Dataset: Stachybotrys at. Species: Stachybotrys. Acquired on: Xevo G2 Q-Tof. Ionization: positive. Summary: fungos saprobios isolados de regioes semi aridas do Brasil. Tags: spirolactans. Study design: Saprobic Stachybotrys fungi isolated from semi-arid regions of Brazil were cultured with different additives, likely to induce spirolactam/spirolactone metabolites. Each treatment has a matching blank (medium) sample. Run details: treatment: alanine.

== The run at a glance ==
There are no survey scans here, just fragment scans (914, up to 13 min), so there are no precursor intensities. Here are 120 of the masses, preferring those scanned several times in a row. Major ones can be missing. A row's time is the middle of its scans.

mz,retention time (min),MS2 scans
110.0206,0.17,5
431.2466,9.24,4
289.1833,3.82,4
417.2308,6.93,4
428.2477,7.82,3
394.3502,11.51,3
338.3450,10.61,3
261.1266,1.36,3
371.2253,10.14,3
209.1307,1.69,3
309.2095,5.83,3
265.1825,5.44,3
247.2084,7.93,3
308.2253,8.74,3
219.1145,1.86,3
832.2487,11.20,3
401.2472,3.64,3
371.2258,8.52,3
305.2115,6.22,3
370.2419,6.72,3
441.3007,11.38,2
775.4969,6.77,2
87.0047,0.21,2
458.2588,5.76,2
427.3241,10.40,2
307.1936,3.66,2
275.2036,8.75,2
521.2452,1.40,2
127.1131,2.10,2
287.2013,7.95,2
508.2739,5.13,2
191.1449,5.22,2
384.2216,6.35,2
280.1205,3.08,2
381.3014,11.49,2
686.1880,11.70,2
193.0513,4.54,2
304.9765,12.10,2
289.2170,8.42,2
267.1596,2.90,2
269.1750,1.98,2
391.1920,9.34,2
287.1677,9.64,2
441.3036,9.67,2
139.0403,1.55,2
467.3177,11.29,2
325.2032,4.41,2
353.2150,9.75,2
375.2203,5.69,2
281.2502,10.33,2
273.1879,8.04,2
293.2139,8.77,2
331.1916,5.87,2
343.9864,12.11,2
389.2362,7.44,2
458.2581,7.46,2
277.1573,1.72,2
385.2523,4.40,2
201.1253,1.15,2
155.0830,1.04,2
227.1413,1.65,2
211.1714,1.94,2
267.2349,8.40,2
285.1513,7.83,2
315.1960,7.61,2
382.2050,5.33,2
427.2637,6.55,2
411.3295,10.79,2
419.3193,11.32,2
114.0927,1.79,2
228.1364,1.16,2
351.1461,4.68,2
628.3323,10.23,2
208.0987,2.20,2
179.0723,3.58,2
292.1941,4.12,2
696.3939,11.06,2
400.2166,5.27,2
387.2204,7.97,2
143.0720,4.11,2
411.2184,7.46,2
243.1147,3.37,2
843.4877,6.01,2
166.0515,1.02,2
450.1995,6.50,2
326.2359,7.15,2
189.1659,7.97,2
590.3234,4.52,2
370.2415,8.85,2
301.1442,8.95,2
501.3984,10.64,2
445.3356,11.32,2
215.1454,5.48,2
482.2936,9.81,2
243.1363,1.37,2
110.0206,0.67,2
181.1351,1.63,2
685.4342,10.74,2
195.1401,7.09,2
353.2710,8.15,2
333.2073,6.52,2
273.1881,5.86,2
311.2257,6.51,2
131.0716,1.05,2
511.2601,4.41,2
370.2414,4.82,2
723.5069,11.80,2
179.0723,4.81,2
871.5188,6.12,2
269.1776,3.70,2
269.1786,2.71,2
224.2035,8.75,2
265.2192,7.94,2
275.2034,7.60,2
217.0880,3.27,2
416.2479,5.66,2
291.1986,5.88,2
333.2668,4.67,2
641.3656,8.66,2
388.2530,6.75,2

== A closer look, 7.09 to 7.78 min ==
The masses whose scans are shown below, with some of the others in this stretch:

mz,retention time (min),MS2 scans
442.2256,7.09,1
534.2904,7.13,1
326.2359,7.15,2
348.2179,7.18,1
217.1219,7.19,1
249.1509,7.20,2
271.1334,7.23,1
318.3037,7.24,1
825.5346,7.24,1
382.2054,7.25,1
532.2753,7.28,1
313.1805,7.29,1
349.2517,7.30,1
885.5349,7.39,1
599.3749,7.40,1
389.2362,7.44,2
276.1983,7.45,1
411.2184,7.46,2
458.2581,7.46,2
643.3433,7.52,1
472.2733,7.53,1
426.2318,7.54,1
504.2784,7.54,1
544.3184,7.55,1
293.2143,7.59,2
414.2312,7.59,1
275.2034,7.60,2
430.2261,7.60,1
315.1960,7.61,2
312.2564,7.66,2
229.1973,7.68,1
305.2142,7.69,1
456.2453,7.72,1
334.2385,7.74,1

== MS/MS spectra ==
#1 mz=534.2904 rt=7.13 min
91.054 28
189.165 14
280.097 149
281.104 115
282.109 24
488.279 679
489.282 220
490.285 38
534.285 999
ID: [M+H]+ of C32H39NO6; a weak lead is CC1CCC2C(C)(C)C(O)CCC2(C)C12Cc1c(O)cc3c(c1O2)CN(C(Cc1ccccc1)C(=O)O)C3=O or something close to it.
Annotated peaks:
m/z 534.285 C32H40NO6+ (precursor)
m/z 488.279 C31H38NO4+ (loss of CH2O2)
m/z 281.104 C17H15NO3+•
m/z 280.097 C17H14NO3+
m/z 91.054 C7H7+
Structure candidates for C32H39NO6 [M+H]+, most likely first:
40% CC1CCC2C(C)(C)C(O)CCC2(C)C12Cc1c(O)cc3c(c1O2)CN(C(Cc1ccccc1)C(=O)O)C3=O
17% CC1CCC2C(C)(C)C(O)CCC23Oc2c(c(OCc4ccccc4)cc4c2CN(CC(=O)O)C4=O)CC13C
43% none of these

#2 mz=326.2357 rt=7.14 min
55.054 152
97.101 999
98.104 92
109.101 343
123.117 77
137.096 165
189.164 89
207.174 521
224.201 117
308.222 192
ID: Ion formula C18H32NO4+; adduct and structure open.
Annotated peaks:
m/z 308.222 C18H30NO3+ (loss of H2O)
m/z 224.201 C14H26NO+ (loss of C4H6O3)
m/z 207.174 C14H23O+ (loss of C4H9NO3)
m/z 189.164 C14H21+ (loss of C4H11NO4)
m/z 137.096 C9H13O+ (loss of C9H19NO3)
m/z 123.117 C9H15+
m/z 109.101 C8H13+
m/z 97.101 C7H13+
m/z 55.054 C4H7+

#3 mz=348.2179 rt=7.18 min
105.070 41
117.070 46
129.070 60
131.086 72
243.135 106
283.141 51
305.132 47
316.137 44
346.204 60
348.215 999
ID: Ion formula C18H31NNaO4+; adduct and structure open. Another ion of the same compound would help confirm this.

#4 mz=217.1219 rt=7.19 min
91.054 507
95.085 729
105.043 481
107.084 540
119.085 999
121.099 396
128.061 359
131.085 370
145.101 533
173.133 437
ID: Tentative composition C12H18NaO2+.
Annotated peaks:
m/z 145.101 C11H13+
m/z 131.085 C10H11+
m/z 119.085 C9H11+ (loss of C3H7NaO2)
m/z 107.084 C8H11+ (loss of C4H7NaO2)
m/z 95.085 C7H11+ (loss of C5H7NaO2)
m/z 91.054 C7H7+ (loss of C5H11NaO2)

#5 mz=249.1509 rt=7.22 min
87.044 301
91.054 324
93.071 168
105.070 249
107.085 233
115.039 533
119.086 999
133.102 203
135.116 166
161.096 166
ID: Ion formula C15H21O3+; adduct and structure open.
Annotated peaks:
m/z 161.096 C11H13O+ (loss of C4H8O2)
m/z 135.116 C10H15+ (loss of C5H6O3)
m/z 119.086 C9H11+ (loss of C6H10O3)
m/z 115.039 C5H7O3+ (loss of C10H14)
m/z 107.085 C8H11+ (loss of C7H10O3)
m/z 105.070 C8H9+ (loss of C7H12O3)
m/z 91.054 C7H7+ (loss of C8H14O3)
m/z 87.044 C4H7O2+ (loss of C11H14O)

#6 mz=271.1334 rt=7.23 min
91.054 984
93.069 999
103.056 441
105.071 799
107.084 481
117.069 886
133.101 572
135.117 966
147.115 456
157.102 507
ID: Tentative composition C15H20NaO3+.
Annotated peaks:
m/z 157.102 C12H13+ (loss of C3H7NaO3)
m/z 147.115 C11H15+ (loss of C4H5NaO3)
m/z 135.117 C10H15+ (loss of C5H5NaO3)
m/z 133.101 C10H13+ (loss of C5H7NaO3)
m/z 117.069 C9H9+ (loss of C6H11NaO3)
m/z 93.069 C7H9+ (loss of C8H11NaO3)
m/z 91.054 C7H7+ (loss of C8H13NaO3)

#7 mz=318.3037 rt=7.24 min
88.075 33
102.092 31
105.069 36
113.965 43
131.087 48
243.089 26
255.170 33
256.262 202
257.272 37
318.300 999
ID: Tentative composition C18H40NO3+.
Annotated peaks:
m/z 318.300 C18H40NO3+ (precursor)
m/z 256.262 C16H34NO+ (loss of C2H6O2)
m/z 105.069 C8H9+
m/z 88.075 C4H10NO+

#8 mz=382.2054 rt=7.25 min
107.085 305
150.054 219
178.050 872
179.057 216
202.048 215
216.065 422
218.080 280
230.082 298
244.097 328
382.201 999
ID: Tentative composition C23H28NO4+.
Annotated peaks:
m/z 382.201 C23H28NO4+ (precursor)
m/z 244.097 C14H14NO3+ (loss of C9H14O)
m/z 230.082 C13H12NO3+ (loss of C10H16O)
m/z 218.080 C12H12NO3+ (loss of C11H16O)
m/z 216.065 C12H10NO3+ (loss of C11H18O)
m/z 202.048 C11H8NO3+ (loss of C12H20O)
m/z 178.050 C9H8NO3+
m/z 150.054 C8H8NO2+
m/z 107.085 C8H11+

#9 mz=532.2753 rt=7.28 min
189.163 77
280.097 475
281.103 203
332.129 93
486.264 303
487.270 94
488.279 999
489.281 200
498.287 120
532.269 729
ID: Candidate ion formulas, none certain: C32H38NO6+ 0.47; C27H43NNaO6S+ 0.12. Losses from the precursor: CO2 to 488.279, CH2O2 to 486.264.

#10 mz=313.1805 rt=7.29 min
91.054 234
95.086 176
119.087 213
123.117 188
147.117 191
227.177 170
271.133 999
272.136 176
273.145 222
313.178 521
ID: Tentative composition C18H26NaO3+.

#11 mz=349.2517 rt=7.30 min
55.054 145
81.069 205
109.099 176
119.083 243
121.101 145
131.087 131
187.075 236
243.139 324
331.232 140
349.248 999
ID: Fragments with one fitting formula: 121.101 C9H13+, 55.054 C4H7+.

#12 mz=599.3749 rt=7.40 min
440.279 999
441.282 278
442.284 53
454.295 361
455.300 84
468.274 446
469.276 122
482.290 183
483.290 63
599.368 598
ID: C34H51N2O7+; most likely C34H50N2O7 as [M+H]+. No structure assigned. Class: Carboxylic acids and derivatives.
Annotated peaks:
m/z 599.368 C34H51N2O7+ (precursor)
m/z 482.290 C29H40NO5+ (loss of C5H11NO2)
m/z 468.274 C28H38NO5+ (loss of C6H13NO2)
m/z 454.295 C28H40NO4+ (loss of C6H11NO3)
m/z 440.279 C27H38NO4+ (loss of C7H13NO3)

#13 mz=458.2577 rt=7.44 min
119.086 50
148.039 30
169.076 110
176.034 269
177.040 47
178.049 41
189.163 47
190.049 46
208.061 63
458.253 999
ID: Fragments with one fitting formula: 119.086 C9H11+.

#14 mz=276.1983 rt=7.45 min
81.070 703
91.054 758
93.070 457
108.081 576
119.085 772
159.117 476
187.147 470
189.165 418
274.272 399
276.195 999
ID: Ion formula C17H26NO2+; adduct and structure open.
Annotated peaks:
m/z 276.195 C17H26NO2+ (precursor)
m/z 187.147 C14H19+ (loss of C3H7NO2)
m/z 159.117 C12H15+ (loss of C5H11NO2)
m/z 119.085 C9H11+ (loss of C8H15NO2)
m/z 108.081 C7H10N+ (loss of C10H16O2)
m/z 93.070 C7H9+ (loss of C10H17NO2)
m/z 91.054 C7H7+ (loss of C10H19NO2)
m/z 81.070 C6H9+ (loss of C11H17NO2)

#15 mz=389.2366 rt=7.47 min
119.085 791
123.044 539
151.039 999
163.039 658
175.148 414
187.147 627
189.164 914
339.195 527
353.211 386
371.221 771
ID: C23H33O5+; most likely C23H32O5 as [M+H]+. No structure assigned.
Annotated peaks:
m/z 371.221 C23H31O4+ (loss of H2O)
m/z 353.211 C23H29O3+ (loss of 2 H2O)
m/z 339.195 C22H27O3+
m/z 189.164 C14H21+
m/z 187.147 C14H19+
m/z 175.148 C13H19+
m/z 163.039 C9H7O3+
m/z 151.039 C8H7O3+
m/z 123.044 C7H7O2+
m/z 119.085 C9H11+
Structure candidates for C23H32O5 [M+H]+, most likely first:
8% Mer-NF5003E, CC1CCC2C(C)(C)C(O)CCC2(C)C12Cc1c(O)cc(CO)c(C=O)c1O2
6% CC1CCC2C(C)(C)C(O)CCC2(C)C12Cc1c(cc(CO)c(C=O)c1O)O2
86% none of these

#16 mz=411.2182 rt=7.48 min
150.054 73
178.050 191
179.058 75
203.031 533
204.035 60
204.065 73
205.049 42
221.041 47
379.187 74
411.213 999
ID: Appears at about the same time as scan 15, and the two masses fit one molecule, C23H32O5, as [M+H]+ there and [M+Na]+ here. That would make the ion C23H32NaO5+.
Annotated peaks:
m/z 411.213 C23H32NaO5+ (precursor)
m/z 379.187 C22H28NaO4+ (loss of CH4O)
m/z 221.041 C9H10NaO5+ (loss of C14H22)
m/z 205.049 C11H9O4+
m/z 203.031 C9H8NaO4+

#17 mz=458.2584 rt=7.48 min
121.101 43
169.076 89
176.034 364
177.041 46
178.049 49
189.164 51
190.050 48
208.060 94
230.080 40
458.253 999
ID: Fragments with one fitting formula: 121.101 C9H13+.

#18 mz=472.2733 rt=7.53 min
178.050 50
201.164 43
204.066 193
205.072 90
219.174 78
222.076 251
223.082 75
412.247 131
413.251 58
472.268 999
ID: C27H38NO6+; most likely C27H37NO6 as [M+H]+. No structure assigned.
Annotated peaks:
m/z 472.268 C27H38NO6+ (precursor)
m/z 412.247 C25H34NO4+ (loss of C2H4O2)
m/z 222.076 C11H12NO4+
m/z 219.174 C15H23O+
m/z 204.066 C11H10NO3+
m/z 201.164 C15H21+
m/z 178.050 C9H8NO3+

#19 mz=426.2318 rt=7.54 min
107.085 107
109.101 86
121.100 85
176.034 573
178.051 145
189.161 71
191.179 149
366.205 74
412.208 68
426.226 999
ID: Likely Chartarlactam K, CC(=O)OC1C(O)CC2(C)C(CCC(C)C23Cc2c(O)cc4c(c2O3)CNC4=O)C1(C)C or a close isomer (C25H33NO6, [M+H-H2O]+).
Annotated peaks:
m/z 426.226 C25H32NO5+ (precursor)
m/z 366.205 C23H28NO3+ (loss of C2H4O2)
m/z 191.179 C14H23+
m/z 178.051 C9H8NO3+
m/z 176.034 C9H6NO3+
m/z 121.100 C9H13+
m/z 109.101 C8H13+
m/z 107.085 C8H11+
Structure candidates for C25H33NO6 [M+H-H2O]+, most likely first:
15% Chartarlactam K, CC(=O)OC1C(O)CC2(C)C(CCC(C)C23Cc2c(O)cc4c(c2O3)CNC4=O)C1(C)C
7% CC(=O)OC1CCC23Oc4c(c(O)cc5c4C(O)NC5=O)CC2(C)C(C)CCC3C1(C)C
7% Stachyin A, CC(=O)OC1CC2(C)C(CCC(C)C23Cc2c(O)cc4c(c2O3)CNC4=O)C(C)(C)C1O
71% none of these

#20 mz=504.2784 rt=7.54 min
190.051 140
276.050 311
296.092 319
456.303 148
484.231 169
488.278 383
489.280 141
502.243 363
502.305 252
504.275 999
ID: Unknown.

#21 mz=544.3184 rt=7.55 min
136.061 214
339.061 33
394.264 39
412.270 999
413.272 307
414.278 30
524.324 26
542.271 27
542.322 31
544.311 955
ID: Tentative composition C28H42N5O6+. Class: Purine nucleosides.
Annotated peaks:
m/z 544.311 C28H42N5O6+ (precursor)
m/z 412.270 C23H34N5O2+ (loss of C5H8O4)

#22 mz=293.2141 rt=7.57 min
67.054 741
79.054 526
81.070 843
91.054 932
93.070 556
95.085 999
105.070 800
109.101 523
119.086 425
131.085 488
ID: C18H29O3+; most likely C18H28O3 as [M+H]+. No structure assigned.
Annotated peaks:
m/z 131.085 C10H11+ (loss of C8H18O3)
m/z 119.086 C9H11+ (loss of C9H18O3)
m/z 109.101 C8H13+ (loss of C10H16O3)
m/z 105.070 C8H9+ (loss of C10H20O3)
m/z 95.085 C7H11+ (loss of C11H18O3)
m/z 93.070 C7H9+
m/z 91.054 C7H7+
m/z 81.070 C6H9+
m/z 79.054 C6H7+
m/z 67.054 C5H7+

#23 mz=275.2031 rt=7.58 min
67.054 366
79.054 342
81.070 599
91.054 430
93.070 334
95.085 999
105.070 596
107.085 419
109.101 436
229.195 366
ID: Appears at about the same time as scan 22, and together they fit one molecule, C18H28O3, as [M+H]+ there and [M+H-H2O]+ here. So this ion is probably C18H27O2+.
Annotated peaks:
m/z 229.195 C17H25+ (loss of CH2O2)
m/z 109.101 C8H13+ (loss of C10H14O2)
m/z 107.085 C8H11+ (loss of C10H16O2)
m/z 105.070 C8H9+ (loss of C10H18O2)
m/z 95.085 C7H11+ (loss of C11H16O2)
m/z 93.070 C7H9+ (loss of C11H18O2)
m/z 91.054 C7H7+ (loss of C11H20O2)
m/z 81.070 C6H9+ (loss of C12H18O2)
m/z 79.054 C6H7+ (loss of C12H20O2)
m/z 67.054 C5H7+

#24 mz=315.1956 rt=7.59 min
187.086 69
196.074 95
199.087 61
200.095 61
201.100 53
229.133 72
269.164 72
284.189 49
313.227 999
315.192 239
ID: Appears at about the same time as scan 22, and the two masses fit one molecule, C18H28O3, as [M+H]+ there and [M+Na]+ here. So this ion is probably C18H28NaO3+.

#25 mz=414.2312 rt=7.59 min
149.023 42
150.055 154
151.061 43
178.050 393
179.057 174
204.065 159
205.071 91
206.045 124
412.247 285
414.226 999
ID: C24H32NO5+; most likely C24H31NO5 as [M+H]+. No structure assigned.
Annotated peaks:
m/z 414.226 C24H32NO5+ (precursor)
m/z 206.045 C10H8NO4+
m/z 204.065 C11H10NO3+
m/z 179.057 C9H9NO3+•
m/z 178.050 C9H8NO3+
m/z 150.055 C8H8NO2+
m/z 149.023 C8H5O3+

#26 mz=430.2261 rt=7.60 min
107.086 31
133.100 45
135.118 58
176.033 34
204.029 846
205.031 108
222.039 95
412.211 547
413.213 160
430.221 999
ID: C24H32NO6+; most likely C24H31NO6 as [M+H]+. No structure assigned.
Annotated peaks:
m/z 430.221 C24H32NO6+ (precursor)
m/z 412.211 C24H30NO5+ (loss of H2O)
m/z 222.039 C10H8NO5+
m/z 204.029 C10H6NO4+
m/z 135.118 C10H15+
m/z 133.100 C10H13+

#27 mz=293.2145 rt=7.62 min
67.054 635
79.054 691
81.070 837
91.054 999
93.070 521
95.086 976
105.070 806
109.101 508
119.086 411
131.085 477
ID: C18H29O3+; most likely C18H28O3 as [M+H]+. No structure assigned.
Annotated peaks:
m/z 131.085 C10H11+ (loss of C8H18O3)
m/z 119.086 C9H11+ (loss of C9H18O3)
m/z 109.101 C8H13+ (loss of C10H16O3)
m/z 105.070 C8H9+ (loss of C10H20O3)
m/z 95.086 C7H11+ (loss of C11H18O3)
m/z 93.070 C7H9+
m/z 91.054 C7H7+
m/z 81.070 C6H9+
m/z 79.054 C6H7+
m/z 67.054 C5H7+

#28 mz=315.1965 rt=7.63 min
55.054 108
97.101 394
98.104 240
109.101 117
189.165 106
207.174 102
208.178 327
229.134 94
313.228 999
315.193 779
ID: Elutes with scan 22, and the two masses fit one molecule, C18H28O3, as [M+H]+ there and [M+Na]+ here. So this ion is probably C18H28NaO3+.

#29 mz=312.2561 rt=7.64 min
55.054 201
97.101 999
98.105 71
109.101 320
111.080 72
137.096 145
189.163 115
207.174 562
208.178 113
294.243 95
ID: Ion formula C18H34NO3+; adduct and structure open.
Annotated peaks:
m/z 294.243 C18H32NO2+ (loss of H2O)
m/z 207.174 C14H23O+ (loss of C4H11NO2)
m/z 137.096 C9H13O+ (loss of C9H21NO2)
m/z 111.080 C7H11O+
m/z 109.101 C8H13+
m/z 97.101 C7H13+
m/z 55.054 C4H7+

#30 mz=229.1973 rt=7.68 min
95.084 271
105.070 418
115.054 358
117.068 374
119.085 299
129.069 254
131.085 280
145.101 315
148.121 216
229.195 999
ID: Tentative composition C17H25+.

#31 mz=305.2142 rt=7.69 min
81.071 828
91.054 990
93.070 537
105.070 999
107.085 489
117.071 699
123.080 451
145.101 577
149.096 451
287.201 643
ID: Level 3: related to the [M+H-H2O]+ ion of FA 18:4+1O, CCC=CCC1C(=O)C=CC1CCCCCCCC(=O)O, with +CH2O (+30.0106 Da). Ion formula C19H29O3+. The link is tentative.
Annotated peaks:
m/z 287.201 C19H27O2+ (loss of H2O)
m/z 149.096 C10H13O+ (loss of C9H16O2)
m/z 145.101 C11H13+ (loss of C8H16O3)
m/z 123.080 C8H11O+ (loss of C11H18O2)
m/z 117.071 C9H9+ (loss of C10H20O3)
m/z 107.085 C8H11+ (loss of C11H18O3)
m/z 105.070 C8H9+
m/z 93.070 C7H9+
m/z 91.054 C7H7+
m/z 81.071 C6H9+

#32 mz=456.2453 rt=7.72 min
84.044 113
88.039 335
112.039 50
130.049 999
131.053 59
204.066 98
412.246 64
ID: Candidate ion formulas, none certain: C23H38NO6S+ 0.55. Under C23H38NO6S+: fragment formulas: 204.066 C11H10NO3+, 130.049 C5H8NO3+, 112.039 C5H6NO2+, 88.039 C3H6NO2+, 84.044 C4H6NO+.

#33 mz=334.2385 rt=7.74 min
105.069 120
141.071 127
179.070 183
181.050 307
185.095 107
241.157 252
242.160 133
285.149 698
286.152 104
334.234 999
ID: Fragments with one fitting formula: 105.069 C8H9+.

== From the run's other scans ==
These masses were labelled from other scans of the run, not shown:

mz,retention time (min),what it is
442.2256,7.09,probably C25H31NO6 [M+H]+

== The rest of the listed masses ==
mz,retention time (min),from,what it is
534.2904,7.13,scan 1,"tentatively CC1CCC2C(C)(C)C(O)CCC2(C)C12Cc1c(O)cc3c(c1O2)CN(C(Cc1ccccc1)C(=O)O)C3=O or an isomer, C32H39NO6 [M+H]+"
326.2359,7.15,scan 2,C18H32NO4+
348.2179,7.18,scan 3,probably C18H31NNaO4+
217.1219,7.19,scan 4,tentatively C12H18NaO2+
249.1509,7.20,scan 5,C15H21O3+
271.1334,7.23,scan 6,tentatively C15H20NaO3+
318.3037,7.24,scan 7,tentatively C18H40NO3+
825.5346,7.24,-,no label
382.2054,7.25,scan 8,tentatively C23H28NO4+
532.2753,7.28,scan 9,no label
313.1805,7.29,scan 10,tentatively C18H26NaO3+
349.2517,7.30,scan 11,no label
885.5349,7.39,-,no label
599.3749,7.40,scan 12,probably C34H50N2O7 [M+H]+
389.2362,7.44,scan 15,probably C23H32O5 [M+H]+
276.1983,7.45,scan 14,C17H26NO2+
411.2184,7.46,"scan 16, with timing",probably [M+Na]+ of the molecule that gives 389.2362 (C23H32O5)
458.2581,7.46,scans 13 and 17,no label
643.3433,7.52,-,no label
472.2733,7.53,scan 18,probably C27H37NO6 [M+H]+
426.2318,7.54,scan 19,"likely Chartarlactam K or an isomer, C25H33NO6 [M+H-H2O]+"
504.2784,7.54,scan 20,no label
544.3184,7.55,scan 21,tentatively C28H42N5O6+
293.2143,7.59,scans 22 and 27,probably C18H28O3 [M+H]+
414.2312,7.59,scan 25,probably C24H31NO5 [M+H]+
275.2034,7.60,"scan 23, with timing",probably [M+H-H2O]+ of the molecule that gives 293.2143 (C18H28O3)
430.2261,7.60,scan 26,probably C24H31NO6 [M+H]+
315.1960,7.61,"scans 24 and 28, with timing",probably [M+Na]+ of the molecule that gives 293.2143 (C18H28O3)
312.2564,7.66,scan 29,C18H34NO3+
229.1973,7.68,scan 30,tentatively C17H25+
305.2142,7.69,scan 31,C19H29O3+
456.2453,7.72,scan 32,no label
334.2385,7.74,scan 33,no label

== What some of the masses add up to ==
- At 7.44 min, 2 masses probably come from one molecule, C23H32O5: 389.2362 [M+H]+ and 411.2184 [M+Na]+.
- At 7.59 min, 3 masses probably come from one molecule, C18H28O3: 293.2143 [M+H]+, 315.1960 [M+Na]+ and 275.2034 [M+H-H2O]+.